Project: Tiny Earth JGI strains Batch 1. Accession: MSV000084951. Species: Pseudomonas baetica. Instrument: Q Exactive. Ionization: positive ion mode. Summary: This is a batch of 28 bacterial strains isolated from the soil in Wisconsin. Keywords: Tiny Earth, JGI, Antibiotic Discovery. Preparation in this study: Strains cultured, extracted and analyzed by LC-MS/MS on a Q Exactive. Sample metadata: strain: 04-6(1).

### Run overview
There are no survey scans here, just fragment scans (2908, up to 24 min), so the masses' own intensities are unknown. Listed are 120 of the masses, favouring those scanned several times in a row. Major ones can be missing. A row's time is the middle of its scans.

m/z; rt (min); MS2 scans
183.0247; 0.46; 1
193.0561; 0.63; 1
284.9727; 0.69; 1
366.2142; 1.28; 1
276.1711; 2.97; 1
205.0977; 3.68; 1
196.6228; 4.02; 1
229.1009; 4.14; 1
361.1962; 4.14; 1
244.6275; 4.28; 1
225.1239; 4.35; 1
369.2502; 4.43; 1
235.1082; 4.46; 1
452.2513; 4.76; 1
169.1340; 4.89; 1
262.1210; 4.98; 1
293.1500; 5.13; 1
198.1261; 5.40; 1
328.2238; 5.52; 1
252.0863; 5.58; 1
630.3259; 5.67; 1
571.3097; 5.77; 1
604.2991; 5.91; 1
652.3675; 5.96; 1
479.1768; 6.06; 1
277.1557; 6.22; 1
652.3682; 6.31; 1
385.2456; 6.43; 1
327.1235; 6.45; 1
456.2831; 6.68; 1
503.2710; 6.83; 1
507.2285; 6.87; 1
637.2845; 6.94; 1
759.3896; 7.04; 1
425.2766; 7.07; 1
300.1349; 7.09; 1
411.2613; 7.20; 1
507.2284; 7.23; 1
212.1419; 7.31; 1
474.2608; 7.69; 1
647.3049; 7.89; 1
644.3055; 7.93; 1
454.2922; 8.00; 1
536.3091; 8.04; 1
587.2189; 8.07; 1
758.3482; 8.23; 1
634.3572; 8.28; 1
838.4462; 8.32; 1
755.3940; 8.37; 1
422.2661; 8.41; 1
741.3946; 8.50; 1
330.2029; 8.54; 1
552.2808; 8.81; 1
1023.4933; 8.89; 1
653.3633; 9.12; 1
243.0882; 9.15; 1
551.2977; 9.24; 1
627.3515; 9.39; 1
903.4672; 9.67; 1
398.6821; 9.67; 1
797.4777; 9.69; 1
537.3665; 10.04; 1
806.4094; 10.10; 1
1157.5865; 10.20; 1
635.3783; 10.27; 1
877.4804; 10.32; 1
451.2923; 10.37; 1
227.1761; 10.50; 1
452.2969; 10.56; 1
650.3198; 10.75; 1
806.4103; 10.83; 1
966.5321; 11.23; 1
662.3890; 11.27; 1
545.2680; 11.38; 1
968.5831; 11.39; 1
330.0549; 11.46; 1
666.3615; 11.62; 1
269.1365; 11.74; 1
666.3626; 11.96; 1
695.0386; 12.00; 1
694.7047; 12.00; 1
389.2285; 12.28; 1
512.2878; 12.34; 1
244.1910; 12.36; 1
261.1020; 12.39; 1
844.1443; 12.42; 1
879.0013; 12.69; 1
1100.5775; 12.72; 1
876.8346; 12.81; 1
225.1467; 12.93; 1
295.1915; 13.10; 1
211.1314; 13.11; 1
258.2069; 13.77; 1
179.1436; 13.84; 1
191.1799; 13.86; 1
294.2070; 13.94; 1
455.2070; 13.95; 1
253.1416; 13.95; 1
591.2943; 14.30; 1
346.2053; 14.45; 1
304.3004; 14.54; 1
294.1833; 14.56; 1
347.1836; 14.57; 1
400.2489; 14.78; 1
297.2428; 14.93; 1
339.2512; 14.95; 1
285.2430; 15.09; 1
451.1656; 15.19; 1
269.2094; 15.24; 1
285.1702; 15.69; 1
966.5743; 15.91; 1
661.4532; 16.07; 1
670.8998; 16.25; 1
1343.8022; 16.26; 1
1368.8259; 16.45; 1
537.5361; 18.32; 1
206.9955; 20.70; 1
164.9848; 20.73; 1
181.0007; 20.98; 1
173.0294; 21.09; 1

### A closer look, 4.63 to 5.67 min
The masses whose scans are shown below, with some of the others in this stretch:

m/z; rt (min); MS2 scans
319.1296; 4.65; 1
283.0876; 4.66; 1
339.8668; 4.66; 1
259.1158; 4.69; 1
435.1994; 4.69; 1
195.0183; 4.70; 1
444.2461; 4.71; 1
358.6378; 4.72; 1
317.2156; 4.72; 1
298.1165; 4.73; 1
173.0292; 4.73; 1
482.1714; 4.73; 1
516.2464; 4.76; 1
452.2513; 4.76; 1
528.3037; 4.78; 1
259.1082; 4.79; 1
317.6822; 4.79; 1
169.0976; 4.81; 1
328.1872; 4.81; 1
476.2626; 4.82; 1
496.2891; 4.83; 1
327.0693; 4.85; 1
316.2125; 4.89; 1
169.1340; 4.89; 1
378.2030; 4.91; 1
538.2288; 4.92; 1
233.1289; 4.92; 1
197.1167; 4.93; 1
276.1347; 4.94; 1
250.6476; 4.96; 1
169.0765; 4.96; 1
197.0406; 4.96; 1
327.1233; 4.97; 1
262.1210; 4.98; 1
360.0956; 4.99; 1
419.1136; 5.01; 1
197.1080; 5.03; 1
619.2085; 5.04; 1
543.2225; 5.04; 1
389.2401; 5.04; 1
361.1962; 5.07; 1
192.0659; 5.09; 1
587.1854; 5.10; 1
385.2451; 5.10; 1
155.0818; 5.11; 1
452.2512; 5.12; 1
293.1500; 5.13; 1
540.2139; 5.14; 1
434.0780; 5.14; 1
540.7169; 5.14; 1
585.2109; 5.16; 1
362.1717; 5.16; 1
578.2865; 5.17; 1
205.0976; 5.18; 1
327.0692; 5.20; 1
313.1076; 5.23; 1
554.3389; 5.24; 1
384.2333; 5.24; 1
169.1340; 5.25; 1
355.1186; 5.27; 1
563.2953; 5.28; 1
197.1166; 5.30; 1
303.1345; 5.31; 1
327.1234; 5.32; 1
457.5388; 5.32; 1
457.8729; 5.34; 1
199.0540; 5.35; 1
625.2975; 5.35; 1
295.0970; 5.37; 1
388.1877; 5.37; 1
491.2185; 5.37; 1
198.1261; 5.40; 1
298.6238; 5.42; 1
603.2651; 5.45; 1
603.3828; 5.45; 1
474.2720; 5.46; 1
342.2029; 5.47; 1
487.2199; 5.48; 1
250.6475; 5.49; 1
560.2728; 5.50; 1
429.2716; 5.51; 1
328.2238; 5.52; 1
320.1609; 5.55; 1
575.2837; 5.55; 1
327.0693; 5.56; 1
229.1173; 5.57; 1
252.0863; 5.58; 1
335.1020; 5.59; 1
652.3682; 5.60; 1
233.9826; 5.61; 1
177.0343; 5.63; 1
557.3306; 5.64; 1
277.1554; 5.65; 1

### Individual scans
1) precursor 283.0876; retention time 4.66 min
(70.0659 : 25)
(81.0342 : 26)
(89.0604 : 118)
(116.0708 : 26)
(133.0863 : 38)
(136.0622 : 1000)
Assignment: Formula: undetermined. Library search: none.

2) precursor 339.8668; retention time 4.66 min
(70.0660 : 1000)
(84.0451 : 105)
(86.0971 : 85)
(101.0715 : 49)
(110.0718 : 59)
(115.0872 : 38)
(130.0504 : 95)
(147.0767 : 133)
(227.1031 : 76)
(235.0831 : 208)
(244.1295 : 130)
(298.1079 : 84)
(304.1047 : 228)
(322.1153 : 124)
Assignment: Low-mass fragments fit 130.0504 C5H8NO3+, 110.0718 C5H8N3+, 86.0971 C5H12N+, 84.0451 C4H6NO+. Formula: undetermined. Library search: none.

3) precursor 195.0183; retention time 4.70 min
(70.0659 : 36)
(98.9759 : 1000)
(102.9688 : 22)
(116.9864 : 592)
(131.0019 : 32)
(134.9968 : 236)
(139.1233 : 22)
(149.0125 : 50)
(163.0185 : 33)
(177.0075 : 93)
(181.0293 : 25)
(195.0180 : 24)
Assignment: Probably not a sample metabolite as such: calcium adduct ion, CaC4H11O6+. (p = 0.76)

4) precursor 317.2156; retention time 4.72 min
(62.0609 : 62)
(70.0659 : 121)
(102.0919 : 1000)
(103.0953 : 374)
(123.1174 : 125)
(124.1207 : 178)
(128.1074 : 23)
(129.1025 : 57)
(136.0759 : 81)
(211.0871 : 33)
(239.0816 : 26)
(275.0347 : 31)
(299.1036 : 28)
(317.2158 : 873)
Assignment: Tentative composition C16H30NO5+. The selected precursor is its M+1 isotope peak. (p = 0.70)

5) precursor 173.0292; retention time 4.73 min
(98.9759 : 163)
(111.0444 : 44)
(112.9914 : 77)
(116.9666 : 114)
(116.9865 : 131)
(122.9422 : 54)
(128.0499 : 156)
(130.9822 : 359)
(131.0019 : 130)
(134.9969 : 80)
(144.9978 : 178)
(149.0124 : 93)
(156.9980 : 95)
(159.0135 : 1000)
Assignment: Probably not a sample metabolite as such: magnesium adduct ion, MgC4H6N4ONa+. (p = 0.83)

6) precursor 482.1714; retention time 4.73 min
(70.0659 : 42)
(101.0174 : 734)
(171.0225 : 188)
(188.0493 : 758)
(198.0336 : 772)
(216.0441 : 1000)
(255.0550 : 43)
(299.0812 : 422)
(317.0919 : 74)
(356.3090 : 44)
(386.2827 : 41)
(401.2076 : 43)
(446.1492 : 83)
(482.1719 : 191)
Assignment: Formula: undetermined. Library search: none.

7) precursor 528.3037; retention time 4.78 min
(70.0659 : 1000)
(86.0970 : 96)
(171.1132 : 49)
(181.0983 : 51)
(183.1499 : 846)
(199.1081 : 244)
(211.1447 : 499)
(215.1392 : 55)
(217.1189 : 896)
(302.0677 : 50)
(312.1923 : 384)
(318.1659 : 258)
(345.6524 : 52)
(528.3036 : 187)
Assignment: C24H42N5O8+; most likely C24H41N5O8 as [M+H]+. No structure assigned. (p = 0.96). Class: Polypeptides.
Ranked candidates for C24H41N5O8 [M+H]+:
  CCC(C)C(NC(=O)C1CCCN1)C(=O)NC(C(=O)N1CCCC1C(=O)NC(C(=O)O)C(C)O)C(C)O (in silico) (7%)
  CC(C)CC(NC(=O)C1CCCN1)C(=O)NC(C(=O)N1CCCC1C(=O)NC(C(=O)O)C(C)O)C(C)O (in silico) (3%)
  none of these (90%)
Peak formulas, by exact mass:
  m/z 528.3036 C24H42N5O8+ precursor
  m/z 312.1923 C15H26N3O4+
  m/z 217.1189 C9H17N2O4+
  m/z 215.1392 C10H19N2O3+
  m/z 211.1447 C11H19N2O2+
  m/z 199.1081 C9H15N2O3+
  m/z 183.1499 C10H19N2O+
  m/z 181.0983 C9H13N2O2+
  m/z 171.1132 C8H15N2O2+
  m/z 86.0970 C5H12N+
  m/z 70.0659 C4H8N+

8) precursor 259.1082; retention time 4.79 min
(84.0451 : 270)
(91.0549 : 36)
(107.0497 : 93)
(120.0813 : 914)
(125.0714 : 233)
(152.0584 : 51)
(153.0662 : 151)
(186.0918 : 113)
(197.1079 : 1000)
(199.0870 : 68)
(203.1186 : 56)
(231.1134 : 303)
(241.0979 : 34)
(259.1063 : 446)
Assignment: C14H15N2O3+; most likely C14H14N2O3 as [M+H]+. No structure assigned. (p = 0.71). Class: Carboxylic acids and derivatives.
Ranked candidates for C14H14N2O3 [M+H]+:
  O=C1NC(Cc2ccc(O)cc2)C(=O)N2CCC=C12 (49%)
  none of these (51%)
Peak formulas, by exact mass:
  m/z 259.1063 C14H15N2O3+ precursor
  m/z 231.1134 C13H15N2O2+ (loss of CO)
  m/z 203.1186 C12H15N2O+ (loss of C2O2)
  m/z 199.0870 C12H11N2O+ (loss of C2H4O2)
  m/z 197.1079 C13H13N2+ (loss of CH2O3)
  m/z 186.0918 C12H12NO+ (loss of C2H3NO2)
  m/z 153.0662 C7H9N2O2+ (loss of C7H6O)
  m/z 125.0714 C6H9N2O+ (loss of C8H6O2)
  m/z 120.0813 C8H10N+ (loss of C6H5NO3)
  m/z 107.0497 C7H7O+ (loss of C7H8N2O2)
  m/z 84.0451 C4H6NO+ (loss of C10H9NO2)

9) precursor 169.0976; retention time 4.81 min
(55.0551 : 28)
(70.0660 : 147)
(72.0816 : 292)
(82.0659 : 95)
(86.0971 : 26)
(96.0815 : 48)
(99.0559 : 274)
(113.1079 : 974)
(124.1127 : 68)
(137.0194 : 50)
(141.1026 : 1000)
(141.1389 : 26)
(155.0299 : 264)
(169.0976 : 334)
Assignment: Composition C8H13N2O2+; not identified further. (p = 1.00).
Ranked candidates for C8H12N2O2 [M+H]+:
  Cyclo-(dehydroAla-l-Val), C=C1NC(=O)C(C(C)C)NC1=O (35%)
  3-(2-methylpropylidene)piperazine-2,5-dione, CC(C)C=C1NC(=O)CNC1=O (5%)
  Cyclo(-Ala-Pro), CC1N=C(O)C2CCCN2C1=O (3%)
  none of these (57%)
Peak formulas, by exact mass:
  m/z 169.0976 C8H13N2O2+ precursor
  m/z 141.1026 C7H13N2O+ (loss of CO)
  m/z 113.1079 C6H13N2+ (loss of C2O2)
  m/z 99.0559 C4H7N2O+ (loss of C4H6O)
  m/z 96.0815 C6H10N+ (loss of C2H3NO2)
  m/z 82.0659 C5H8N+ (loss of C3H5NO2)
  m/z 72.0816 C4H10N+ (loss of C4H3NO2)
  m/z 70.0660 C4H8N+ (loss of C4H5NO2)

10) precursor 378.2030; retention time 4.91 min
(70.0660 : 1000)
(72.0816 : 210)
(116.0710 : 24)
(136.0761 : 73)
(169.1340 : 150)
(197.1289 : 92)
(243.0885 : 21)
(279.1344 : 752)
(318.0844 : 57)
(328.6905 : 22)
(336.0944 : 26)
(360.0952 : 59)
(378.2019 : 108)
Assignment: [M+H]+ of C19H27N3O5; a weak lead is Val-Pro-Tyr, CC(C)C(N)C(=O)N1CCCC1C(=O)NC(Cc1ccc(O)cc1)C(=O)O or something close to it. (p = 0.67). Class: Carboxylic acids and derivatives.
Peak formulas, by exact mass:
  m/z 378.2019 C19H28N3O5+ precursor
  m/z 279.1344 C14H19N2O4+ (loss of C5H9NO)
  m/z 197.1289 C10H17N2O2+ (loss of C9H11NO3)
  m/z 169.1340 C9H17N2O+
  m/z 136.0761 C8H10NO+
  m/z 72.0816 C4H10N+
  m/z 70.0660 C4H8N+

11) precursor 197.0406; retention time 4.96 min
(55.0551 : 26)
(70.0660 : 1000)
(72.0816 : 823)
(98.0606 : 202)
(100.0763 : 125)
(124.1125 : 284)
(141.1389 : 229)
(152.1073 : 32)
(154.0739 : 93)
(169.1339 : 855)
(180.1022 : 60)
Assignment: Likely inorganic or metal-containing ion. A better scan would help confirm this. (p = 0.78)

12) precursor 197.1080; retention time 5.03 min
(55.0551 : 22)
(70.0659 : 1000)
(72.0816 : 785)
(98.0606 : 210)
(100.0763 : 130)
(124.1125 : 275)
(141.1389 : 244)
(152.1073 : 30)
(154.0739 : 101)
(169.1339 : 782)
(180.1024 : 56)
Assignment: Formula: undetermined. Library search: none.

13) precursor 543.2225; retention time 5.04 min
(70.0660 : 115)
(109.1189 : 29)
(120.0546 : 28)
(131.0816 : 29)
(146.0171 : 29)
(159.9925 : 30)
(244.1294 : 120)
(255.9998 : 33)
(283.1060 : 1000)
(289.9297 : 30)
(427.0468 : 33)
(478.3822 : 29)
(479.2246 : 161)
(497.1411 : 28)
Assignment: [2M+Na]+ of C14H16N2O3; a weak lead is cyclo(tyrosyl-prolyl), O=C1NC(Cc2ccc(O)cc2)C(=O)N2CCCC12 or something close to it. Another ion of the same compound would help confirm this. (p = 0.61).
Peak formulas, by exact mass:
  m/z 283.1060 C14H16N2NaO3+
  m/z 244.1294 C10H18N3O4+
  m/z 70.0660 C4H8N+

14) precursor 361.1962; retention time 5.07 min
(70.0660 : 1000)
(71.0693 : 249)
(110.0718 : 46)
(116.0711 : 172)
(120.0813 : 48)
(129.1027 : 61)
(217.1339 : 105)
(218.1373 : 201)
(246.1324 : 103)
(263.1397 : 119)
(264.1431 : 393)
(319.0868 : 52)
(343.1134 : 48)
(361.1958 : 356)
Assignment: [M+H]+ of C19H25N3O4; a weak lead is Pro-Pro-Phe, O=C(O)C(Cc1ccccc1)NC(=O)C1CCCN1C(=O)C1CCCN1 or something close to it. (p = 0.51) Class: Polypeptides. The selected precursor is its M+1 isotope peak.

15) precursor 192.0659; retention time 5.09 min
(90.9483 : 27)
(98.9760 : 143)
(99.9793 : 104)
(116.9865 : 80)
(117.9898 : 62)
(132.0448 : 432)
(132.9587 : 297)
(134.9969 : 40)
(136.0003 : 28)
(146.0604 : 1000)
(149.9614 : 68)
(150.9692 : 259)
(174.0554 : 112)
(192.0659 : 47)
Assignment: Tentative composition C10H10NO3+. This spectrum alone may not be enough to confirm it. (p = 0.84).
Ranked candidates for C10H9NO3 [M+H]+:
  (2-oxo-2,3-dihydro-1H-indol-3-yl)acetic acid, O=C(O)CC1C(O)=Nc2ccccc21 (19%)
  5-hydroxyindole-3-acetic acid, O=C(O)Cc1c[nH]c2ccc(O)cc12 (3%)
  none of these (78%)
Peak formulas, by exact mass:
  m/z 192.0659 C10H10NO3+ precursor
  m/z 174.0554 C10H8NO2+ (loss of H2O)
  m/z 146.0604 C9H8NO+ (loss of CH2O2)
  m/z 132.0448 C8H6NO+ (loss of C2H4O2)

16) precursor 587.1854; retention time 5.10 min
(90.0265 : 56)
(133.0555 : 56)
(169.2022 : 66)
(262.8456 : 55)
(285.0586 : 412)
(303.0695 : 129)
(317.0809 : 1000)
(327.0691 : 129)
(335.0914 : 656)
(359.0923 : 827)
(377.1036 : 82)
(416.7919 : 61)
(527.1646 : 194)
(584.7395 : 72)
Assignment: Mass differences fit C2H4O2 to 527.1646. Formula candidates: C32H31N2O7S+, score 0.14; C34H28N4O4P+, score 0.13. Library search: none.

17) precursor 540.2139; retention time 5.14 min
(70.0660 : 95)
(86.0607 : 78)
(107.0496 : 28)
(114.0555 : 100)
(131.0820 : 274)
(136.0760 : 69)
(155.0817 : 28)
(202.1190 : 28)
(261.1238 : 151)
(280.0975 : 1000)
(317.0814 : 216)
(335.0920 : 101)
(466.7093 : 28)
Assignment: Low-mass fragments fit 136.0760 C8H10NO+, 131.0820 C5H11N2O2+, 114.0555 C5H8NO2+, 86.0607 C4H8NO+. Formula candidates: C31H30N3O6+, score 0.38. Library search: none.

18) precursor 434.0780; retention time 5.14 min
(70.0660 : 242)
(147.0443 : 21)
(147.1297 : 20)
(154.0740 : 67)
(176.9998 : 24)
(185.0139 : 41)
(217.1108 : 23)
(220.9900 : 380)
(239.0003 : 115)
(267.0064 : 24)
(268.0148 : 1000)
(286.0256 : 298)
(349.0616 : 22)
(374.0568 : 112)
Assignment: Mass differences fit C2H4O2 to 374.0568. Formula: undetermined. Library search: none.

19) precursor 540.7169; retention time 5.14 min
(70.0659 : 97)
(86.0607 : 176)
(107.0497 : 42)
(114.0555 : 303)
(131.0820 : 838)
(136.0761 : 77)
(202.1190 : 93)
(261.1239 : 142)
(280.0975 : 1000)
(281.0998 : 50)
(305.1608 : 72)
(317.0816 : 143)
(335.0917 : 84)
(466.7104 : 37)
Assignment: Low-mass fragments fit 136.0761 C8H10NO+, 131.0820 C5H11N2O2+, 114.0555 C5H8NO2+, 86.0607 C4H8NO+. Formula: undetermined. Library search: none.

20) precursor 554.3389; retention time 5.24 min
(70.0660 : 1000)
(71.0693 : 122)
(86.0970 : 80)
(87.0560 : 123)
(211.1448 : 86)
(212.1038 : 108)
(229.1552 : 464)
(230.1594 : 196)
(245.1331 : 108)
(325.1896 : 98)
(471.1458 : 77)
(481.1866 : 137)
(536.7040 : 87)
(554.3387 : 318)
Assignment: C26H45N6O7+; most likely C26H44N6O7 as [M+H]+. No structure assigned. The selected precursor is its M+1 isotope peak. (p = 0.90)

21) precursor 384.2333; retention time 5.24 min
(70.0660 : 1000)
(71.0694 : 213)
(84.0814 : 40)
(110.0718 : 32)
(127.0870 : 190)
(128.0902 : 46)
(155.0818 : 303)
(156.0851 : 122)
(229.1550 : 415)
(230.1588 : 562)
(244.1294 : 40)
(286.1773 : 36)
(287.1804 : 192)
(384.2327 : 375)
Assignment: Tentative composition C18H31N4O5+. The selected precursor is its M+1 isotope peak. (p = 0.58)

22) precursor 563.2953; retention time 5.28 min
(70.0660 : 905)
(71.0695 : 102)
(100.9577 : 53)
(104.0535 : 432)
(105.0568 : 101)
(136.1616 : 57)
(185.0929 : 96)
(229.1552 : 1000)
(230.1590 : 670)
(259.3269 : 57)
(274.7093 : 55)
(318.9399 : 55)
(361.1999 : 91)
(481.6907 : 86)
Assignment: C24H44N5O8S+; most likely C24H43N5O8S as [M+H]+. No structure assigned. The selected precursor is its M+1 isotope peak. (p = 0.84)

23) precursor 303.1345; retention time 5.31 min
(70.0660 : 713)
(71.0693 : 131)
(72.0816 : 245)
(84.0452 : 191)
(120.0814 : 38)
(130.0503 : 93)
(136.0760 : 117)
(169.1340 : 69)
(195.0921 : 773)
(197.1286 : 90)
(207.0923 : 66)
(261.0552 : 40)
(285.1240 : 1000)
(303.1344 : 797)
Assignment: [M+H]+ of C16H18N2O4; best candidate, uncertain: Aspergillspin B, OCC(O)C(O)CC(O)c1nccc2c1[nH]c1ccccc12. (p = 0.52).
Ranked candidates for C16H18N2O4 [M+H]+:
  Aspergillspin B, OCC(O)C(O)CC(O)c1nccc2c1[nH]c1ccccc12 (52%)
  none of these (48%)
Peak formulas, by exact mass:
  m/z 303.1344 C16H19N2O4+ precursor
  m/z 285.1240 C16H17N2O3+ (loss of H2O)
  m/z 207.0923 C14H11N2+
  m/z 195.0921 C13H11N2+ (loss of C3H8O4)
  m/z 136.0760 C8H10NO+ (loss of C8H9NO3)
  m/z 130.0503 C5H8NO3+ (loss of C11H11NO)
  m/z 84.0452 C4H6NO+
  m/z 72.0816 C4H10N+
  m/z 70.0660 C4H8N+

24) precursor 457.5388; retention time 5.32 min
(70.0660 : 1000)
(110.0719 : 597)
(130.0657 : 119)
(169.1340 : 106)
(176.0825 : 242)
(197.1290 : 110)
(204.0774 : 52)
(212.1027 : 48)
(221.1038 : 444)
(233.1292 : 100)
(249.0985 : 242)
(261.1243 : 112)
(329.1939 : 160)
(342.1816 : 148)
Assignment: Low-mass fragments fit 169.1340 C9H17N2O+, 130.0657 C9H8N+, 110.0719 C5H8N3+. Possible markers: 110.0719 (histidine immonium). Formula: undetermined. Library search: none.

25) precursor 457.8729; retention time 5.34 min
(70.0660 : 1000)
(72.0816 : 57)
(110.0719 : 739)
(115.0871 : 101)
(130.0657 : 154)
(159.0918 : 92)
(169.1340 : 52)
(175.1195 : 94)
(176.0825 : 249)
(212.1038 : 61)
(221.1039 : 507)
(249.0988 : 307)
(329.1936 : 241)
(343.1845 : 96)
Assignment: Low-mass fragments fit 169.1340 C9H17N2O+, 159.0918 C10H11N2+, 130.0657 C9H8N+, 115.0871 C5H11N2O+, 110.0719 C5H8N3+. Possible markers: 130.0657 (indole methylene), 110.0719 (histidine immonium). Formula: undetermined. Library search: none.

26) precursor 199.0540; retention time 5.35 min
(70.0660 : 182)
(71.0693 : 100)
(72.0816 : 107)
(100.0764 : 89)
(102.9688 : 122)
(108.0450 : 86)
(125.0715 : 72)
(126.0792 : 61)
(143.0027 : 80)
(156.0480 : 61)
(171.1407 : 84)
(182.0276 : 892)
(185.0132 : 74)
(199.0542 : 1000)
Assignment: C8H11N2O2S+; most likely C8H10N2O2S as [M+H]+. No structure assigned. (p = 0.84).
Peak formulas, by exact mass:
  m/z 199.0542 C8H11N2O2S+ precursor
  m/z 182.0276 C8H8NO2S+ (loss of NH3)
  m/z 156.0480 C7H10NOS+ (loss of HNCO)
  m/z 125.0715 C6H9N2O+ (loss of C2H2OS)
  m/z 108.0450 C6H6NO+ (loss of C2H5NOS)
  m/z 100.0764 C5H10NO+ (loss of C3HNOS)
  m/z 70.0660 C4H8N+ (loss of C4H3NO2S)

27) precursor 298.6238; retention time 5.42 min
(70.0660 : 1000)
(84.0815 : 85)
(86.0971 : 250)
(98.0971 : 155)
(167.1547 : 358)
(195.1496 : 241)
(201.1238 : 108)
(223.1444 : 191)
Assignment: Low-mass fragments fit 98.0971 C6H12N+, 86.0971 C5H12N+, 84.0815 C5H10N+. Possible markers: 86.0971 (leucine or isoleucine immonium). Formula: undetermined. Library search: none.

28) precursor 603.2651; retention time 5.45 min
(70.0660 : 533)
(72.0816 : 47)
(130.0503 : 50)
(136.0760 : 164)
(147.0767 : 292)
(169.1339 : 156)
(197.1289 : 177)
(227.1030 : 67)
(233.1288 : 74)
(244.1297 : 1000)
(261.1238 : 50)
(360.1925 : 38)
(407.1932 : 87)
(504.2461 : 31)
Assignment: Low-mass fragments fit 169.1339 C9H17N2O+, 147.0767 C5H11N2O3+, 136.0760 C8H10NO+. Possible markers: 136.0760 (tyrosine immonium). Formula: undetermined. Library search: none.

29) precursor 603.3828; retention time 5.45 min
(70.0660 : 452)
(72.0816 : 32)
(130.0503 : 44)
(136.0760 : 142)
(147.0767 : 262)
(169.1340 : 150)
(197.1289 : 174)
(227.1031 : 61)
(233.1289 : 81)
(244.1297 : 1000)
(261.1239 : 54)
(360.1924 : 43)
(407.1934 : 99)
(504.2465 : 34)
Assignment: Low-mass fragments fit 169.1340 C9H17N2O+, 147.0767 C5H11N2O3+, 136.0760 C8H10NO+. Formula: undetermined. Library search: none.

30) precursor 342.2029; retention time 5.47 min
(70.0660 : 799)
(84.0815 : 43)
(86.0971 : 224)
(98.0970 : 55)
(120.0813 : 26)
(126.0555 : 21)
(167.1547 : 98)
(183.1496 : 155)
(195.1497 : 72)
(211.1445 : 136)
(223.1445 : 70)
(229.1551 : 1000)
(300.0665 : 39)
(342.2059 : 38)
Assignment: C16H28N3O5+; most likely C16H27N3O5 as [M+H]+. No structure assigned. (p = 0.84).
Peak formulas, by exact mass:
  m/z 342.2059 C16H28N3O5+ precursor
  m/z 229.1551 C11H21N2O3+ (loss of C5H7NO2)
  m/z 223.1445 C12H19N2O2+ (loss of C4H9NO3)
  m/z 211.1445 C11H19N2O2+ (loss of C5H9NO3)
  m/z 195.1497 C11H19N2O+ (loss of C5H9NO4)
  m/z 183.1496 C10H19N2O+ (loss of C6H9NO4)
  m/z 167.1547 C10H19N2+ (loss of C6H9NO5)
  m/z 98.0970 C6H12N+
  m/z 86.0971 C5H12N+
  m/z 84.0815 C5H10N+
  m/z 70.0660 C4H8N+

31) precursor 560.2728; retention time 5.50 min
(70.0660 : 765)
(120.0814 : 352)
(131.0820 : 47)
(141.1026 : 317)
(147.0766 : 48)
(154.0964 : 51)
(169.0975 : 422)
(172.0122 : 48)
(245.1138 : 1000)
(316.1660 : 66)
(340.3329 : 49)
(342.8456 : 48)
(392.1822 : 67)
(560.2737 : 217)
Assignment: [M+H]+ of C27H37N5O8; a weak lead is CC(N)C(=O)N1CCCC1C(=O)NC(Cc1ccccc1)C(=O)N1CCCC1C(=O)NC(CCC(=O)O)C(=O)O or something close to it. (p = 0.52).
Ranked candidates for C27H37N5O8 [M+H]+:
  CC(N)C(=O)N1CCCC1C(=O)NC(Cc1ccccc1)C(=O)N1CCCC1C(=O)NC(CCC(=O)O)C(=O)O (43%)
  none of these (57%)
Peak formulas, by exact mass:
  m/z 560.2737 C27H38N5O8+ precursor
  m/z 392.1822 C19H26N3O6+ (loss of C8H12N2O2)
  m/z 316.1660 C17H22N3O3+
  m/z 245.1138 C10H17N2O5+
  m/z 169.0975 C8H13N2O2+
  m/z 147.0766 C5H11N2O3+
  m/z 141.1026 C7H13N2O+
  m/z 131.0820 C5H11N2O2+
  m/z 120.0814 C8H10N+
  m/z 70.0660 C4H8N+

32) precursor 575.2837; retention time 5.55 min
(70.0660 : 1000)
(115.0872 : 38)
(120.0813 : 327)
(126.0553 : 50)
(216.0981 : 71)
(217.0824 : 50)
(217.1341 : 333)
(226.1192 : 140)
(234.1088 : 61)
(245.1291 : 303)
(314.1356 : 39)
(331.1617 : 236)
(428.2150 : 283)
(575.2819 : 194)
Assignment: Likely NC(=O)CCC(NC(=O)C1CCCN1C(=O)C1CCCN1C(=O)C(N)Cc1ccccc1)C(=O)NC(CO)C(=O)O or a close isomer (C27H38N6O8, [M+H]+). (p = 0.73). Class: Polypeptides.
Peak formulas, by exact mass:
  m/z 575.2819 C27H39N6O8+ precursor
  m/z 428.2150 C18H30N5O7+ (loss of C9H9NO)
  m/z 331.1617 C13H23N4O6+
  m/z 245.1291 C14H17N2O2+
  m/z 234.1088 C8H16N3O5+
  m/z 226.1192 C10H16N3O3+
  m/z 217.1341 C13H17N2O+
  m/z 217.0824 C8H13N2O5+
  m/z 216.0981 C8H14N3O4+
  m/z 126.0553 C6H8NO2+
  m/z 120.0813 C8H10N+
  m/z 70.0660 C4H8N+

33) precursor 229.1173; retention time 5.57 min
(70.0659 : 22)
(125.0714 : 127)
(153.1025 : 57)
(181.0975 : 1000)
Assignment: Low-mass fragments fit 153.1025 C8H13N2O+, 125.0714 C6H9N2O+. Formula: undetermined. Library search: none.

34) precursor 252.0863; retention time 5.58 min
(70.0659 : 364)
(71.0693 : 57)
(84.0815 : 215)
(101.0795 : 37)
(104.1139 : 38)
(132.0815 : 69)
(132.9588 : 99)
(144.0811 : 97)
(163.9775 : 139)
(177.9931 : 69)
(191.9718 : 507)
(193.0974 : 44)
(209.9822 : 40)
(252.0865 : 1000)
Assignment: Low-mass fragments fit 144.0811 C10H10N+, 132.0815 C9H10N+, 84.0815 C5H10N+. Possible markers: 84.0815 (lysine or pipecolate immonium). Formula: undetermined. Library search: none.

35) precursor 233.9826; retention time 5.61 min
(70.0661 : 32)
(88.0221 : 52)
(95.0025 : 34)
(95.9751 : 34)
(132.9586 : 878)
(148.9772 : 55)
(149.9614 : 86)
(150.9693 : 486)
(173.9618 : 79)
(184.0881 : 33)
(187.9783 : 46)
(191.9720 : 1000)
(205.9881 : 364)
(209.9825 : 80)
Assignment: Likely inorganic or metal-containing ion. (p = 0.80)

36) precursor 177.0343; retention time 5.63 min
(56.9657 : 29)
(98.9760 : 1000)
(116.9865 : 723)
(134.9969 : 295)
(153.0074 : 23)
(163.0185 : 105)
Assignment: Probably not a sample metabolite as such: calcium adduct ion, CaC7H9N2O+. (p = 0.73)

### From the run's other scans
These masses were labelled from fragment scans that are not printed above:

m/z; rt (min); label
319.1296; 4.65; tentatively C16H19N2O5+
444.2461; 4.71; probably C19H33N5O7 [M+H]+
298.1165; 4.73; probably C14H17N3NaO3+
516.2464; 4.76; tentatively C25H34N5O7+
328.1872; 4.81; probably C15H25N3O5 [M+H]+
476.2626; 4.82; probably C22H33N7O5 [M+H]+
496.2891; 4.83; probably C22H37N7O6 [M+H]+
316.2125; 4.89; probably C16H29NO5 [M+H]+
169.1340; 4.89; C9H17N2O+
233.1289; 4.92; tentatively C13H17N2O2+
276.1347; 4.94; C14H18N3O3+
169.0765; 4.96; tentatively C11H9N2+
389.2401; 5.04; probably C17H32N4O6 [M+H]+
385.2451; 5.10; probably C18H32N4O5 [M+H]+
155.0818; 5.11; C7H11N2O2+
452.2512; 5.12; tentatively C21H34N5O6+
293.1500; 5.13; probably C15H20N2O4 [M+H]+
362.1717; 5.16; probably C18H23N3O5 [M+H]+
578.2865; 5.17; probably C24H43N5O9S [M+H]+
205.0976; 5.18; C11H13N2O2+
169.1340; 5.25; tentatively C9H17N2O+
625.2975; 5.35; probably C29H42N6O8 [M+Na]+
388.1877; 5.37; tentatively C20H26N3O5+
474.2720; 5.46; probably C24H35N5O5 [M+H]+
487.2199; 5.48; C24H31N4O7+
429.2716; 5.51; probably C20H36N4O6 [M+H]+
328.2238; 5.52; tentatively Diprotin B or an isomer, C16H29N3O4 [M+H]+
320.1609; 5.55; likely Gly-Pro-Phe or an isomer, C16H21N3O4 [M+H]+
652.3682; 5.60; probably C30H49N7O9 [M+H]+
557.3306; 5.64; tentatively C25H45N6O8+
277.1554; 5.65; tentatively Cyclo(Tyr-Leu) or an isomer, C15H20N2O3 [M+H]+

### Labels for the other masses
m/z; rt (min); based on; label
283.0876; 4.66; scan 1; unlabelled
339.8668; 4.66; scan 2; unlabelled
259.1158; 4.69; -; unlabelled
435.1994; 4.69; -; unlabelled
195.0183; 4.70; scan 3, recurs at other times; probably a calcium adduct ion (perhaps background, or a peak's tail)
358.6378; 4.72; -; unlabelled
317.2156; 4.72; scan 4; perhaps an isotope peak of C16H30NO5+
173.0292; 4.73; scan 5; probably a magnesium adduct ion
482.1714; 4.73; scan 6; unlabelled
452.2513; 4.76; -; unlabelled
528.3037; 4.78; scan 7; probably C24H41N5O8 [M+H]+
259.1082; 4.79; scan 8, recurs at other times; probably C14H14N2O3 [M+H]+ (perhaps background, or a peak's tail)
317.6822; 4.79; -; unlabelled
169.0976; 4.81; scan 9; C8H13N2O2+
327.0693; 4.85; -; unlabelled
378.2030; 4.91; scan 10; tentatively Val-Pro-Tyr or an isomer, C19H27N3O5 [M+H]+
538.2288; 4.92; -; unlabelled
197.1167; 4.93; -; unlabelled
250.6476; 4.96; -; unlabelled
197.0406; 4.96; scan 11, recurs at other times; probably an inorganic or metal-containing ion (perhaps background, or a peak's tail)
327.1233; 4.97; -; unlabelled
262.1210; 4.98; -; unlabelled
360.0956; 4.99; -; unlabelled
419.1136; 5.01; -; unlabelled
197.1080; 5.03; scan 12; unlabelled
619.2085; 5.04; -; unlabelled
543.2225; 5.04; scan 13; tentatively cyclo(tyrosyl-prolyl) or an isomer, C14H16N2O3 [2M+Na]+
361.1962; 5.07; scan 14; perhaps an isotope peak of C19H26N3O4+
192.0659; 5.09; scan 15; tentatively C10H10NO3+
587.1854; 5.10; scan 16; unlabelled
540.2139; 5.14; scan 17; unlabelled
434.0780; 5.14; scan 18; unlabelled
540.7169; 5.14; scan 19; unlabelled
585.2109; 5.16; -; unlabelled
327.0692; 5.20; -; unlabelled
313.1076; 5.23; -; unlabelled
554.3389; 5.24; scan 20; perhaps an isotope peak of C26H45N6O7+
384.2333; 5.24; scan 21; perhaps an isotope peak of C18H31N4O5+
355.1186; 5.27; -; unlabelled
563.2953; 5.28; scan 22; perhaps an isotope peak of C24H44N5O8S+
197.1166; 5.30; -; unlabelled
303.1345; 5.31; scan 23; tentatively Aspergillspin B, C16H18N2O4 [M+H]+
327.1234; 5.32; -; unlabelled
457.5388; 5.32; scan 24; unlabelled
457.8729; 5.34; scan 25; unlabelled
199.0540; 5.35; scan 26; probably C8H10N2O2S [M+H]+
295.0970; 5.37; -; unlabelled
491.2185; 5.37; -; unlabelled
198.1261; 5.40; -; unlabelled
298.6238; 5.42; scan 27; unlabelled
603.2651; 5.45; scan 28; unlabelled
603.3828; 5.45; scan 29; unlabelled
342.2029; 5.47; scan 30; probably C16H27N3O5 [M+H]+
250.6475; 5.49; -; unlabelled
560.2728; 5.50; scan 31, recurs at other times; tentatively CC(N)C(=O)N1CCCC1C(=O)NC(Cc1ccccc1)C(=O)N1CCCC1C(=O)NC(CCC(=O)O)C(=O)O or an isomer, C27H37N5O8 [M+H]+ (perhaps background, or a peak's tail)
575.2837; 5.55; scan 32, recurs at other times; likely NC(=O)CCC(NC(=O)C1CCCN1C(=O)C1CCCN1C(=O)C(N)Cc1ccccc1)C(=O)NC(CO)C(=O)O or an isomer, C27H38N6O8 [M+H]+ (perhaps background, or a peak's tail)
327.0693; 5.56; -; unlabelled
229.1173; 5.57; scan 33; unlabelled
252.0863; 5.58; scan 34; unlabelled
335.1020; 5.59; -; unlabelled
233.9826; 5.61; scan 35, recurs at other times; probably an inorganic or metal-containing ion (perhaps background, or a peak's tail)
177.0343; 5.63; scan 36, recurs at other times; probably a calcium adduct ion (perhaps background, or a peak's tail)